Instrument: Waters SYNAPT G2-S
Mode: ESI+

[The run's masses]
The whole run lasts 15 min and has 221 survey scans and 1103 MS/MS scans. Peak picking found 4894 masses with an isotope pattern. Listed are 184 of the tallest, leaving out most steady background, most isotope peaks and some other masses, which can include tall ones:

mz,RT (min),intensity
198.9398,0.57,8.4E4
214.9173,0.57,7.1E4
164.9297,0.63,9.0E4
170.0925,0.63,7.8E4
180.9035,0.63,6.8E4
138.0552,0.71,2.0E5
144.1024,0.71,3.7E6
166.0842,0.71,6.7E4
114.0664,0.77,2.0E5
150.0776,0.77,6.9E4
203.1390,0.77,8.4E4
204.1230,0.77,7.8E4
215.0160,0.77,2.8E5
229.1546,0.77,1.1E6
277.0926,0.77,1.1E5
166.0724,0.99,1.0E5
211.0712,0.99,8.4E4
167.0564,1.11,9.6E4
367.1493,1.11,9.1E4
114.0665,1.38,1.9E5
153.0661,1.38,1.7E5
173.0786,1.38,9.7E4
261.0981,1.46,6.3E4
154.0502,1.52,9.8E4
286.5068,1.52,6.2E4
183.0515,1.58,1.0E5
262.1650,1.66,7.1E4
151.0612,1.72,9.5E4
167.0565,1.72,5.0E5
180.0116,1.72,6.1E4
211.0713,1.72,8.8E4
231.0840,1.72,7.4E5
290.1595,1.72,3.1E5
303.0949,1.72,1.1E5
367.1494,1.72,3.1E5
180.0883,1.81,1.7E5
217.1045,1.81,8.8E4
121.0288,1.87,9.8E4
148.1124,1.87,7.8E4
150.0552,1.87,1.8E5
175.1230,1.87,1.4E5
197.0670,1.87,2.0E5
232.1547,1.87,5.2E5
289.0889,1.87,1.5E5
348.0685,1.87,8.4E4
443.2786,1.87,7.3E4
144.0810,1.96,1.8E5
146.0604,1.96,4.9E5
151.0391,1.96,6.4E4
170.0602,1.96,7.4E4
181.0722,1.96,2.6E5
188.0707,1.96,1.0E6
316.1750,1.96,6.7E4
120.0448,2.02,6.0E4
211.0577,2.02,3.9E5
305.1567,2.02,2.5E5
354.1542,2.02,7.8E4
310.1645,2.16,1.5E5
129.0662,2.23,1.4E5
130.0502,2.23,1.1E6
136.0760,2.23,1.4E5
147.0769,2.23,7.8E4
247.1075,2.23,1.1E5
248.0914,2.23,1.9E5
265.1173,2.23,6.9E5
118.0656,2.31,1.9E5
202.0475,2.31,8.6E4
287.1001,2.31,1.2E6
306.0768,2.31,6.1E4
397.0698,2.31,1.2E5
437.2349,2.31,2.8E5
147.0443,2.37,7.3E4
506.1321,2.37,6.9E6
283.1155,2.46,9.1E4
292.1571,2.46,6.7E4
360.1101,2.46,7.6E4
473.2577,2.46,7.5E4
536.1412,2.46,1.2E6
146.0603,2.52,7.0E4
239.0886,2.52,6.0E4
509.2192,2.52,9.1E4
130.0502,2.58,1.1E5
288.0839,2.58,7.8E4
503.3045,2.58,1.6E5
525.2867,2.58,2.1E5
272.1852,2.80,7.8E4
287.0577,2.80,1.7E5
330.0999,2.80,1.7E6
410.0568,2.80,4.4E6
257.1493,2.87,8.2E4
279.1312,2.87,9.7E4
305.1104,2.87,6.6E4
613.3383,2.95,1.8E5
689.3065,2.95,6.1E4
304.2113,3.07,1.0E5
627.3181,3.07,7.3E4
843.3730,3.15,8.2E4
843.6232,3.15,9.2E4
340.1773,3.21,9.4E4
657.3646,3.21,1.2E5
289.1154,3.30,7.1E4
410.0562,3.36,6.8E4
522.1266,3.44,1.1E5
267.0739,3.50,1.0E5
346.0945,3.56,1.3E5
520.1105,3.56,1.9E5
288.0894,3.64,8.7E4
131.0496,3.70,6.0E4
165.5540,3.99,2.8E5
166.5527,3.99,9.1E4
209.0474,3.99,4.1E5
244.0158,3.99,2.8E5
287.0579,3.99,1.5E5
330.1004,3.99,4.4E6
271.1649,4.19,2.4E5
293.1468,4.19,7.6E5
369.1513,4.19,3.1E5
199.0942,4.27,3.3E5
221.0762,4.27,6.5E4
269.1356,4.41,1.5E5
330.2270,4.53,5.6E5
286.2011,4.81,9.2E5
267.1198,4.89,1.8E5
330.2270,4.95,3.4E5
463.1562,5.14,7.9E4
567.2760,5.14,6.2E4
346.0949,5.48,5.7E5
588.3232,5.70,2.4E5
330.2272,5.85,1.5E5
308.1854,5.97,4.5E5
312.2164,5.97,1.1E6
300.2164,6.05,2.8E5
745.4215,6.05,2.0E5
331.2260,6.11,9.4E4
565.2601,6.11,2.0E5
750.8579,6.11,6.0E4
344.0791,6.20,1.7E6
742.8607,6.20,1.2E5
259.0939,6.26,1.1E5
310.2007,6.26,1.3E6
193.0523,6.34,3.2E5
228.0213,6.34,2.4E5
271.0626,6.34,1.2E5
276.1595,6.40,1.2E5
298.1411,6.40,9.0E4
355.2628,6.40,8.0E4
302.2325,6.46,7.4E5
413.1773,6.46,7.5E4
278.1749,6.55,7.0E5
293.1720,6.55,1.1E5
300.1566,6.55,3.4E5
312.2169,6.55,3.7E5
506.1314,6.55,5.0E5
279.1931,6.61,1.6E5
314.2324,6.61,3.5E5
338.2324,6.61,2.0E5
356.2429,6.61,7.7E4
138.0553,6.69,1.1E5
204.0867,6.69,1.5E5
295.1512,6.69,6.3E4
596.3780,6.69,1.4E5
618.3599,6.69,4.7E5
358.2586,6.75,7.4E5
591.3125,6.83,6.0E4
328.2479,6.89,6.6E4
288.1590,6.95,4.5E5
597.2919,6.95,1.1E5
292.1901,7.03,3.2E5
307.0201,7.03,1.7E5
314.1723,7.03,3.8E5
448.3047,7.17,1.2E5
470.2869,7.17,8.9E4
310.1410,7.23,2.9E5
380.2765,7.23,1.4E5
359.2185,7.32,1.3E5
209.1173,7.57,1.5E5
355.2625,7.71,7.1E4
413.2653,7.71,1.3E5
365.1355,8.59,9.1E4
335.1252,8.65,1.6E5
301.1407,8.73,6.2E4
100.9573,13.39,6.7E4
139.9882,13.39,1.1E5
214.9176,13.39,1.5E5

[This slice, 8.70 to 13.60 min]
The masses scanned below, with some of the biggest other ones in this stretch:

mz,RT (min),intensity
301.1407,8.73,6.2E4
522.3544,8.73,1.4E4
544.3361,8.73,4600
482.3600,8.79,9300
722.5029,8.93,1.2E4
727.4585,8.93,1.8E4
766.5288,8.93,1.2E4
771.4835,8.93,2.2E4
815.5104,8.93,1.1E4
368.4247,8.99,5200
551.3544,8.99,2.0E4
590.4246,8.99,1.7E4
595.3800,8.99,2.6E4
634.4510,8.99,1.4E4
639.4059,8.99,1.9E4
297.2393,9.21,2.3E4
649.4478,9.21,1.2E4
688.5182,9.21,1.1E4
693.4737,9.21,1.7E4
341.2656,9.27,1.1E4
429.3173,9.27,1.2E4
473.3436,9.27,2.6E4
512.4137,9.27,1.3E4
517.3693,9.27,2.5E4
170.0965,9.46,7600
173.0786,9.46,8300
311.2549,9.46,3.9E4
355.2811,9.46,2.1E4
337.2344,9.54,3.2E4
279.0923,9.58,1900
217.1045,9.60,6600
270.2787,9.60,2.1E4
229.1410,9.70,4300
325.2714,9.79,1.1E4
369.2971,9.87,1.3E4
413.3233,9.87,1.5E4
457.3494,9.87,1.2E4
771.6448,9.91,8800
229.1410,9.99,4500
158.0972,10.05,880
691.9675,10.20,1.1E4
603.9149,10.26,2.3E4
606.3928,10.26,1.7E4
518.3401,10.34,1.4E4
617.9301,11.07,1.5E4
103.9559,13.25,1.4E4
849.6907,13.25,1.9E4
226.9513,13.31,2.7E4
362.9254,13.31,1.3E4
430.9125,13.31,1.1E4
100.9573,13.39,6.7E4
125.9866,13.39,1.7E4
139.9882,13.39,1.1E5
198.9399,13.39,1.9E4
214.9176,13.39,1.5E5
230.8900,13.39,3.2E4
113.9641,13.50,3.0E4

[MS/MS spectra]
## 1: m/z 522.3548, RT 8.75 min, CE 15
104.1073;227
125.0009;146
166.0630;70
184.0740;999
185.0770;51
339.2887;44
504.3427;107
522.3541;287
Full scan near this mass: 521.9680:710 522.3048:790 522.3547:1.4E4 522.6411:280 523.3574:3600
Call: lysophosphatidylcholine; LPC 18:1; C26H52NO7P; [M+H]+. The chain is known only by its carbons and double bonds.
Peaks: 104.1073 = C5H14NO+; 125.0009 = C2H6O4P+; 166.0630 = C5H13NO3P+; 184.0740 = C5H15NO4P+; 339.2887 = C21H39O3+; 504.3427 = C26H51NO6P+ (H2O lost); 522.3541 = precursor

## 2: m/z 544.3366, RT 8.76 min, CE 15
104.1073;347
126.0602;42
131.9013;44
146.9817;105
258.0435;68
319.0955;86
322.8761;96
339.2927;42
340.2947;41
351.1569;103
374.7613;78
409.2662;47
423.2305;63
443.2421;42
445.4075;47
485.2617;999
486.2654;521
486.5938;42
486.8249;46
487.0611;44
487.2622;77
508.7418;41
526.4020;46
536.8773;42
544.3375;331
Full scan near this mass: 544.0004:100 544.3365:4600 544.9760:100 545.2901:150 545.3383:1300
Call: Elutes with scan 1, and the two masses fit one molecule, C26H52NO7P, as [M+H]+ there and [M+Na]+ here. A weak lead: LPC 18:1, C26H52NO7P, [M+Na]+. (p = 0.58).
Peaks: 104.1073 = C5H14NO+; 146.9817 = C2H5NaO4P+; 485.2617 = C23H43NaO7P+ (C3H9N lost); 544.3375 = precursor

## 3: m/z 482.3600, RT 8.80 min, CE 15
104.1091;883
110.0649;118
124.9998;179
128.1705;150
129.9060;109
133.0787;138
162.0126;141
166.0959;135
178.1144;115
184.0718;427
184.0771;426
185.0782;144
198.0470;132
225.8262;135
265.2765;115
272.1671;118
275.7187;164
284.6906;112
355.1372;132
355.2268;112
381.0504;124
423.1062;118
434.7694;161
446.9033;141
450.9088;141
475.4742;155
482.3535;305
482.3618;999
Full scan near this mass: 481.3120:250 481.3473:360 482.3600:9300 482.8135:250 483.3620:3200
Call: Ion formula C24H53NO6P+; adduct and structure open. A better scan would help confirm this. Much of the strong signal is not assigned to this ion.

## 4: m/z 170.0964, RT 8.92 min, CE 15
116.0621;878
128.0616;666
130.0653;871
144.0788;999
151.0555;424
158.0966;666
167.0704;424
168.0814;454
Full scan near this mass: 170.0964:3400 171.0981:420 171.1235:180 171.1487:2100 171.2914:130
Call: Best ion formula, uncertain: C12H12N+. (p = 0.85).
Peaks: 130.0653 = C9H8N+ (C3H4 lost)

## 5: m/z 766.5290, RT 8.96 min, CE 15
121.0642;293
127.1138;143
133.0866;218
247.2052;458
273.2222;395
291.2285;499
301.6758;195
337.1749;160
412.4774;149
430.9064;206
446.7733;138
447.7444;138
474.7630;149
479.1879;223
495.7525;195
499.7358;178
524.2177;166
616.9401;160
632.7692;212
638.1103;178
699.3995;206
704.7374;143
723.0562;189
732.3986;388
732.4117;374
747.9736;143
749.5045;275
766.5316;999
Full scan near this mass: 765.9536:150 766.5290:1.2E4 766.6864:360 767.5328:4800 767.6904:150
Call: Best ion formula, uncertain: C39H76NO13+. The call may need more than this one scan. Much of the strong signal is not assigned to this ion.

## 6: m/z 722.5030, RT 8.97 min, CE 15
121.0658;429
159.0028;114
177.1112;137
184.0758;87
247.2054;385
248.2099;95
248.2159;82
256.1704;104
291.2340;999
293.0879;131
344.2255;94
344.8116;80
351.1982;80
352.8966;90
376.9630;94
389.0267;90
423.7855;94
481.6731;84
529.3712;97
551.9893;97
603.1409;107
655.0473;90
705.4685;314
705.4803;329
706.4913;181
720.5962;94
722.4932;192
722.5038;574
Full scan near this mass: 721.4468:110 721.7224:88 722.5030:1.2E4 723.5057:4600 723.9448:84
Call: Mass differences fit NH3 to 705.4803. Low-mass fragments fit 121.0658 C8H9O+.

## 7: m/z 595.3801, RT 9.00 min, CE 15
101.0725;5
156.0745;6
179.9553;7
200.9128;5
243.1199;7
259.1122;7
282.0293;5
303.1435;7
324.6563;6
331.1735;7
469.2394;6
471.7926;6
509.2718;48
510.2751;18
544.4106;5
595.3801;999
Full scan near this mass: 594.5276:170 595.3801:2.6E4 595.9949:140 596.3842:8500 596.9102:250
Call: Best ion formula, uncertain: C31H56NaO9+. (p = 0.52).
Peaks: 243.1199 = C10H20NaO5+; 259.1122 = C19H15O+; 469.2394 = C22H38NaO9+; 509.2718 = C25H42NaO9+ (C6H14 lost); 595.3801 = precursor
Candidates for C31H56O9 [M+Na]+, with the chance of each: CCCCCCC(C)(C)c1ccc(OCCOCCOCCOCCOCCOCCOCCOCCO)cc1: 0.06; COCCOCCOCCOCCOCCOCCOCCOCCOc1ccc(C(C)(C)CC(C)(C)C)cc1 (in silico): 0.04; other: 0.90

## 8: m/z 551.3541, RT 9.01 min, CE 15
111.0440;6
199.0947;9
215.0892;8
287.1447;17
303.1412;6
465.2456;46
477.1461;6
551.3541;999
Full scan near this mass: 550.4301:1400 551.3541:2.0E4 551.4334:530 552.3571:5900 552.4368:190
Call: Likely formula C29H52O8 ([M+Na]+, ion C29H52NaO8+). (p = 0.91). Likely class: Benzene and substituted derivatives. A better scan would help confirm this.
Peaks: 111.0440 = C6H7O2+; 199.0947 = C8H16NaO4+; 215.0892 = C8H16NaO5+; 303.1412 = C12H24NaO7+; 465.2456 = C23H38NaO8+ (C6H14 lost); 551.3541 = precursor

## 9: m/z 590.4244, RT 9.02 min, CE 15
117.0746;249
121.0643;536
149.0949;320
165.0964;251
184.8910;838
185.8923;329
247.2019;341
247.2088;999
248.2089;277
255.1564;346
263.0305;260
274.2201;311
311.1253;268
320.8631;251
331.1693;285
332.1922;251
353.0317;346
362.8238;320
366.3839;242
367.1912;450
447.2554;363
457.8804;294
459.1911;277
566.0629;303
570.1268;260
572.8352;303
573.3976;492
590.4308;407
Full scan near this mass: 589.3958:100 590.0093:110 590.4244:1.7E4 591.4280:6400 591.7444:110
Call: Best ion formula, uncertain: C31H60NO9+. A better scan would help confirm this. Much of the strong signal is not assigned to this ion.

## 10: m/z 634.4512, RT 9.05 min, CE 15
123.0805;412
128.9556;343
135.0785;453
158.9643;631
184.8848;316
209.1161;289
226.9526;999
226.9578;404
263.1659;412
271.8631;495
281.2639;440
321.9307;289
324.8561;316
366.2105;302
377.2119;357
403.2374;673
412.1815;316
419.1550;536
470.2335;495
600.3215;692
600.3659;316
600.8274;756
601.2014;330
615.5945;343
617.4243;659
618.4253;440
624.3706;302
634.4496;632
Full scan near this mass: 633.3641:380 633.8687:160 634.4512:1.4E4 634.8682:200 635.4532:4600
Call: Best ion formula, uncertain: C33H64NO10+. A better scan would help confirm this. Much of the strong signal is not assigned to this ion.

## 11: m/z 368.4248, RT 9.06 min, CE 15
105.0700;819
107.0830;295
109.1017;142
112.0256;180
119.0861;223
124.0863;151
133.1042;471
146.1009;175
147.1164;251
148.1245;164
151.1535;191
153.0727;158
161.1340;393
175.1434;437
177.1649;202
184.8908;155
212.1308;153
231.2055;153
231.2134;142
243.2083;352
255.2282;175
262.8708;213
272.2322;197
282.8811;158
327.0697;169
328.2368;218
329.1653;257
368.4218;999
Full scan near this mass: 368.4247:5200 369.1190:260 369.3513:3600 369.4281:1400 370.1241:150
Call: Low-mass fragments fit 119.0861 C9H11+, 109.1017 C8H13+, 105.0700 C8H9+.

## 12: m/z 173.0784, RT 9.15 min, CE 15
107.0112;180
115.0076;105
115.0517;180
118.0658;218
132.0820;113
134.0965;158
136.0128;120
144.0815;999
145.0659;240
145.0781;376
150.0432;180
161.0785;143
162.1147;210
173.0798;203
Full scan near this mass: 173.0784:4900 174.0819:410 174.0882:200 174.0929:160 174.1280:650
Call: Not annotated.

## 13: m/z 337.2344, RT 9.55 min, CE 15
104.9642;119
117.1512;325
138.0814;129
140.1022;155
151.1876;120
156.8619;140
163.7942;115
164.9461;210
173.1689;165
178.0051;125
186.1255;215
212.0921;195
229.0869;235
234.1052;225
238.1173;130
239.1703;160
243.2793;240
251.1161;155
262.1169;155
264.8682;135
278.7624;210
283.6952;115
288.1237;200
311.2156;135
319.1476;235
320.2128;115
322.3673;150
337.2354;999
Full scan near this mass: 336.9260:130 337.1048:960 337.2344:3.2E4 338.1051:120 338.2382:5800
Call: Best ion formula, uncertain: C18H34NaO4+. This ion alone may not settle the call. Much of the strong signal is not assigned to this ion.

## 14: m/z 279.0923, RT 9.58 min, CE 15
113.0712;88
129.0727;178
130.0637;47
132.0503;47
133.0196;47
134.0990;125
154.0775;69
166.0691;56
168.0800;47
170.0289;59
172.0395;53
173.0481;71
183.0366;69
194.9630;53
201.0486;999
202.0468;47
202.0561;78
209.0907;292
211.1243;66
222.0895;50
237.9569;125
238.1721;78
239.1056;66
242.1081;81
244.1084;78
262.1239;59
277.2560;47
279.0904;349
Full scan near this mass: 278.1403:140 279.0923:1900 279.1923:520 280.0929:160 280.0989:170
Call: Ion formula C18H16OP+; adduct and structure open. Much of the strong signal is not assigned to this ion.

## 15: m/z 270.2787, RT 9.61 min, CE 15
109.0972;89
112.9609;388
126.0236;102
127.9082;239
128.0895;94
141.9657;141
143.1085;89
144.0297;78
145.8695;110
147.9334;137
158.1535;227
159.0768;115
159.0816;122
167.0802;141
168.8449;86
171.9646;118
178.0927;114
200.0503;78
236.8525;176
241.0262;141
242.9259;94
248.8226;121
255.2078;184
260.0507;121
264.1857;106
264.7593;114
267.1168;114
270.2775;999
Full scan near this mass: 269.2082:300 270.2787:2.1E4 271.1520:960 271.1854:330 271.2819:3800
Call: Ion formula C17H36NO+; adduct and structure open. A better scan would help confirm this. Much of the strong signal is not assigned to this ion.

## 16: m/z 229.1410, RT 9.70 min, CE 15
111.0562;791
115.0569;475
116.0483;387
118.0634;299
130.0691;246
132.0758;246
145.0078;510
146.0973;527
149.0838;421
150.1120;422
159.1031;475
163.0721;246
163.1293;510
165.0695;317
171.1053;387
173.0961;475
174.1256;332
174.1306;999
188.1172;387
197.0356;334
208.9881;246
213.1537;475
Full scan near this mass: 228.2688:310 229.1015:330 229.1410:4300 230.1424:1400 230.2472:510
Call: Low-mass fragments fit 150.1120 C6H16NO3+.

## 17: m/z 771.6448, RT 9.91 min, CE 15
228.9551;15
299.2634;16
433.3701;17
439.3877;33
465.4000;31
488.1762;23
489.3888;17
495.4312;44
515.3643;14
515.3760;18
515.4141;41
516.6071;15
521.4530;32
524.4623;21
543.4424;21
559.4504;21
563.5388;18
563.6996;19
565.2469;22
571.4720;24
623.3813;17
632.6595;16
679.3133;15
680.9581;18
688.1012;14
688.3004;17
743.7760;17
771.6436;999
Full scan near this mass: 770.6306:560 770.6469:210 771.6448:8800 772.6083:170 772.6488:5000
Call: Best ion formula, uncertain: C47H88NaO6+. The call may need more than this one scan.

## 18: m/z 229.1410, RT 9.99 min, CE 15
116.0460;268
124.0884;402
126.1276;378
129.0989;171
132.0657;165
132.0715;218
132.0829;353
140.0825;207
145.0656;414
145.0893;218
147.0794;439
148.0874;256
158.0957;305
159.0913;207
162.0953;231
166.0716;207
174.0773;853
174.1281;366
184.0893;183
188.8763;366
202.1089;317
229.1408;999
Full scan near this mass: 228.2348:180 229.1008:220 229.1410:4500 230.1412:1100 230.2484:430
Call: Low-mass fragments fit 126.1276 C8H16N+.

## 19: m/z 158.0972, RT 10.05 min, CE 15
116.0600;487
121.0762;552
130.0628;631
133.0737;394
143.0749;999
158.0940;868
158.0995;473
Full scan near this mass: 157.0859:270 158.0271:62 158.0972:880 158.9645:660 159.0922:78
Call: Best ion formula, uncertain: C11H12N+. Possibly formed in the source. Much of the strong signal is not assigned to this ion.

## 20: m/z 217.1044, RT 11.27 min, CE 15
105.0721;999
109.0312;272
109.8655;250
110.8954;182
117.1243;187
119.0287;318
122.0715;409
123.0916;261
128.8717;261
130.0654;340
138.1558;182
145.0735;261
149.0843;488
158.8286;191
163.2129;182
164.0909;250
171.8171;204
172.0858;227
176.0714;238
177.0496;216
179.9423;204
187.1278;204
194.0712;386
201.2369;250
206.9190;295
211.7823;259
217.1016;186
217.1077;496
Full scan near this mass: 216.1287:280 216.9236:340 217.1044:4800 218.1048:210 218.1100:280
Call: Low-mass fragments fit 123.0916 C7H11N2+.

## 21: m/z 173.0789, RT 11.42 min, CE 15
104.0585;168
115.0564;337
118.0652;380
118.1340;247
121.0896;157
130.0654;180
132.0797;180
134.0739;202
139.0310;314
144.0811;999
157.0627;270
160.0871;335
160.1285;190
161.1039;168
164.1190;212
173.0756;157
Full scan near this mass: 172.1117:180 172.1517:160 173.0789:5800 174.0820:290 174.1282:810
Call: No annotation.

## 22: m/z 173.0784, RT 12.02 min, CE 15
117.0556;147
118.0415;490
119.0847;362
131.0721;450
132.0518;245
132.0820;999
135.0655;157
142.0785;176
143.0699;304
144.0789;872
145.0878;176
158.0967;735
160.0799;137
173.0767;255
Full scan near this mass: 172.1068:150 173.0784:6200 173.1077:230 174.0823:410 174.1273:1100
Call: No confident match or formula.

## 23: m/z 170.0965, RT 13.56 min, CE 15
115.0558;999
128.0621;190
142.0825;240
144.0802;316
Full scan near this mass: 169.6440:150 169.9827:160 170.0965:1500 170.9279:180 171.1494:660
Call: Best ion formula, uncertain: C12H12N+. (p = 0.63) The spectrum may be mixed.
Peaks: 115.0558 = C9H7+ (C3H5N lost); 144.0802 = C10H10N+ (C2H2 lost)

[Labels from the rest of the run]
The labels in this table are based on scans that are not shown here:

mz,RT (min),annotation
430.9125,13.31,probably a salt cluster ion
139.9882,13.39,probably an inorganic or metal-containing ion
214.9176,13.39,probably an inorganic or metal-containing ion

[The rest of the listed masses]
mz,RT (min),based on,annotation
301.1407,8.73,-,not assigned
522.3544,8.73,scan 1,"LPC 18:1, C26H52NO7P [M+H]+"
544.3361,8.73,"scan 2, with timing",probably [M+Na]+ of the molecule that gives 522.3544 (LPC 18:1)
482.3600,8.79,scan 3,probably C24H53NO6P+ (the spectrum may be mixed)
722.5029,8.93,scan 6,not assigned
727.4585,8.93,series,"likely an ethoxylated polymer, in a series 44.026 Da apart in neutral mass"
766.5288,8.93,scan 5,tentatively C39H76NO13+ (the spectrum may be mixed)
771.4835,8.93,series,"likely an ethoxylated polymer, in a series 44.026 Da apart in neutral mass"
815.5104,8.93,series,"likely an ethoxylated polymer, in a series 44.026 Da apart in neutral mass"
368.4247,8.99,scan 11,not assigned
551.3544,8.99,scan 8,"probably C29H52O8 [M+Na]+, in a PEG-type series, so probably a contaminant"
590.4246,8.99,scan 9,tentatively C31H60NO9+ (the spectrum may be mixed)
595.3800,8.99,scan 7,"tentatively C31H56NaO9+, in a PEG-type series, so probably a contaminant"
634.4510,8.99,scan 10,tentatively C33H64NO10+ (the spectrum may be mixed)
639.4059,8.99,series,"likely an ethoxylated polymer, in a series 44.026 Da apart in neutral mass"
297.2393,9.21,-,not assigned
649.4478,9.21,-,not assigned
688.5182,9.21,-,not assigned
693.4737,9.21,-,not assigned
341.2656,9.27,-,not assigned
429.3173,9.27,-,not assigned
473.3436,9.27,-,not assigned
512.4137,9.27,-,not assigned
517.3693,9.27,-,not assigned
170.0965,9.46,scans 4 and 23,tentatively C12H12N+
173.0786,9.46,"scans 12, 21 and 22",not assigned
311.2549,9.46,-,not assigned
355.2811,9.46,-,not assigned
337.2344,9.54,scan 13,tentatively C18H34NaO4+ (the spectrum may be mixed)
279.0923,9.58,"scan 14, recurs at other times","probably C18H16OP+ (the spectrum may be mixed) (perhaps background, or a peak's tail)"
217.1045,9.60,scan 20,not assigned
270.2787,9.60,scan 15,probably C17H36NO+ (the spectrum may be mixed)
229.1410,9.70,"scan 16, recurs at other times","not assigned (perhaps background, or a peak's tail)"
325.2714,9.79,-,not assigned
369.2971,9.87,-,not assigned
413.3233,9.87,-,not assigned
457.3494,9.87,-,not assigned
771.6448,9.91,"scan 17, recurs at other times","tentatively C47H88NaO6+ (perhaps background, or a peak's tail)"
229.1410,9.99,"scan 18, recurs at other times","not assigned (perhaps background, or a peak's tail)"
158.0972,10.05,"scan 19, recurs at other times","tentatively C11H12N+ (the spectrum may be mixed) (perhaps background, or a peak's tail)"
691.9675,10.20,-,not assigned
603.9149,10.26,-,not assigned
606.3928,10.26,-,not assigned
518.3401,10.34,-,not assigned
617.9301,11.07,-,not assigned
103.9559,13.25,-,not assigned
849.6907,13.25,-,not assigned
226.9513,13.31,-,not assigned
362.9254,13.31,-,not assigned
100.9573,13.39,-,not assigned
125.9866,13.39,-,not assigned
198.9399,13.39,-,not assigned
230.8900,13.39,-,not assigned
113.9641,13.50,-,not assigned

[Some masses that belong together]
- At 8.73 min, 2 masses probably come from one molecule, LPC 18:1 (C26H52NO7P): 522.3544 [M+H]+ and 544.3361 [M+Na]+.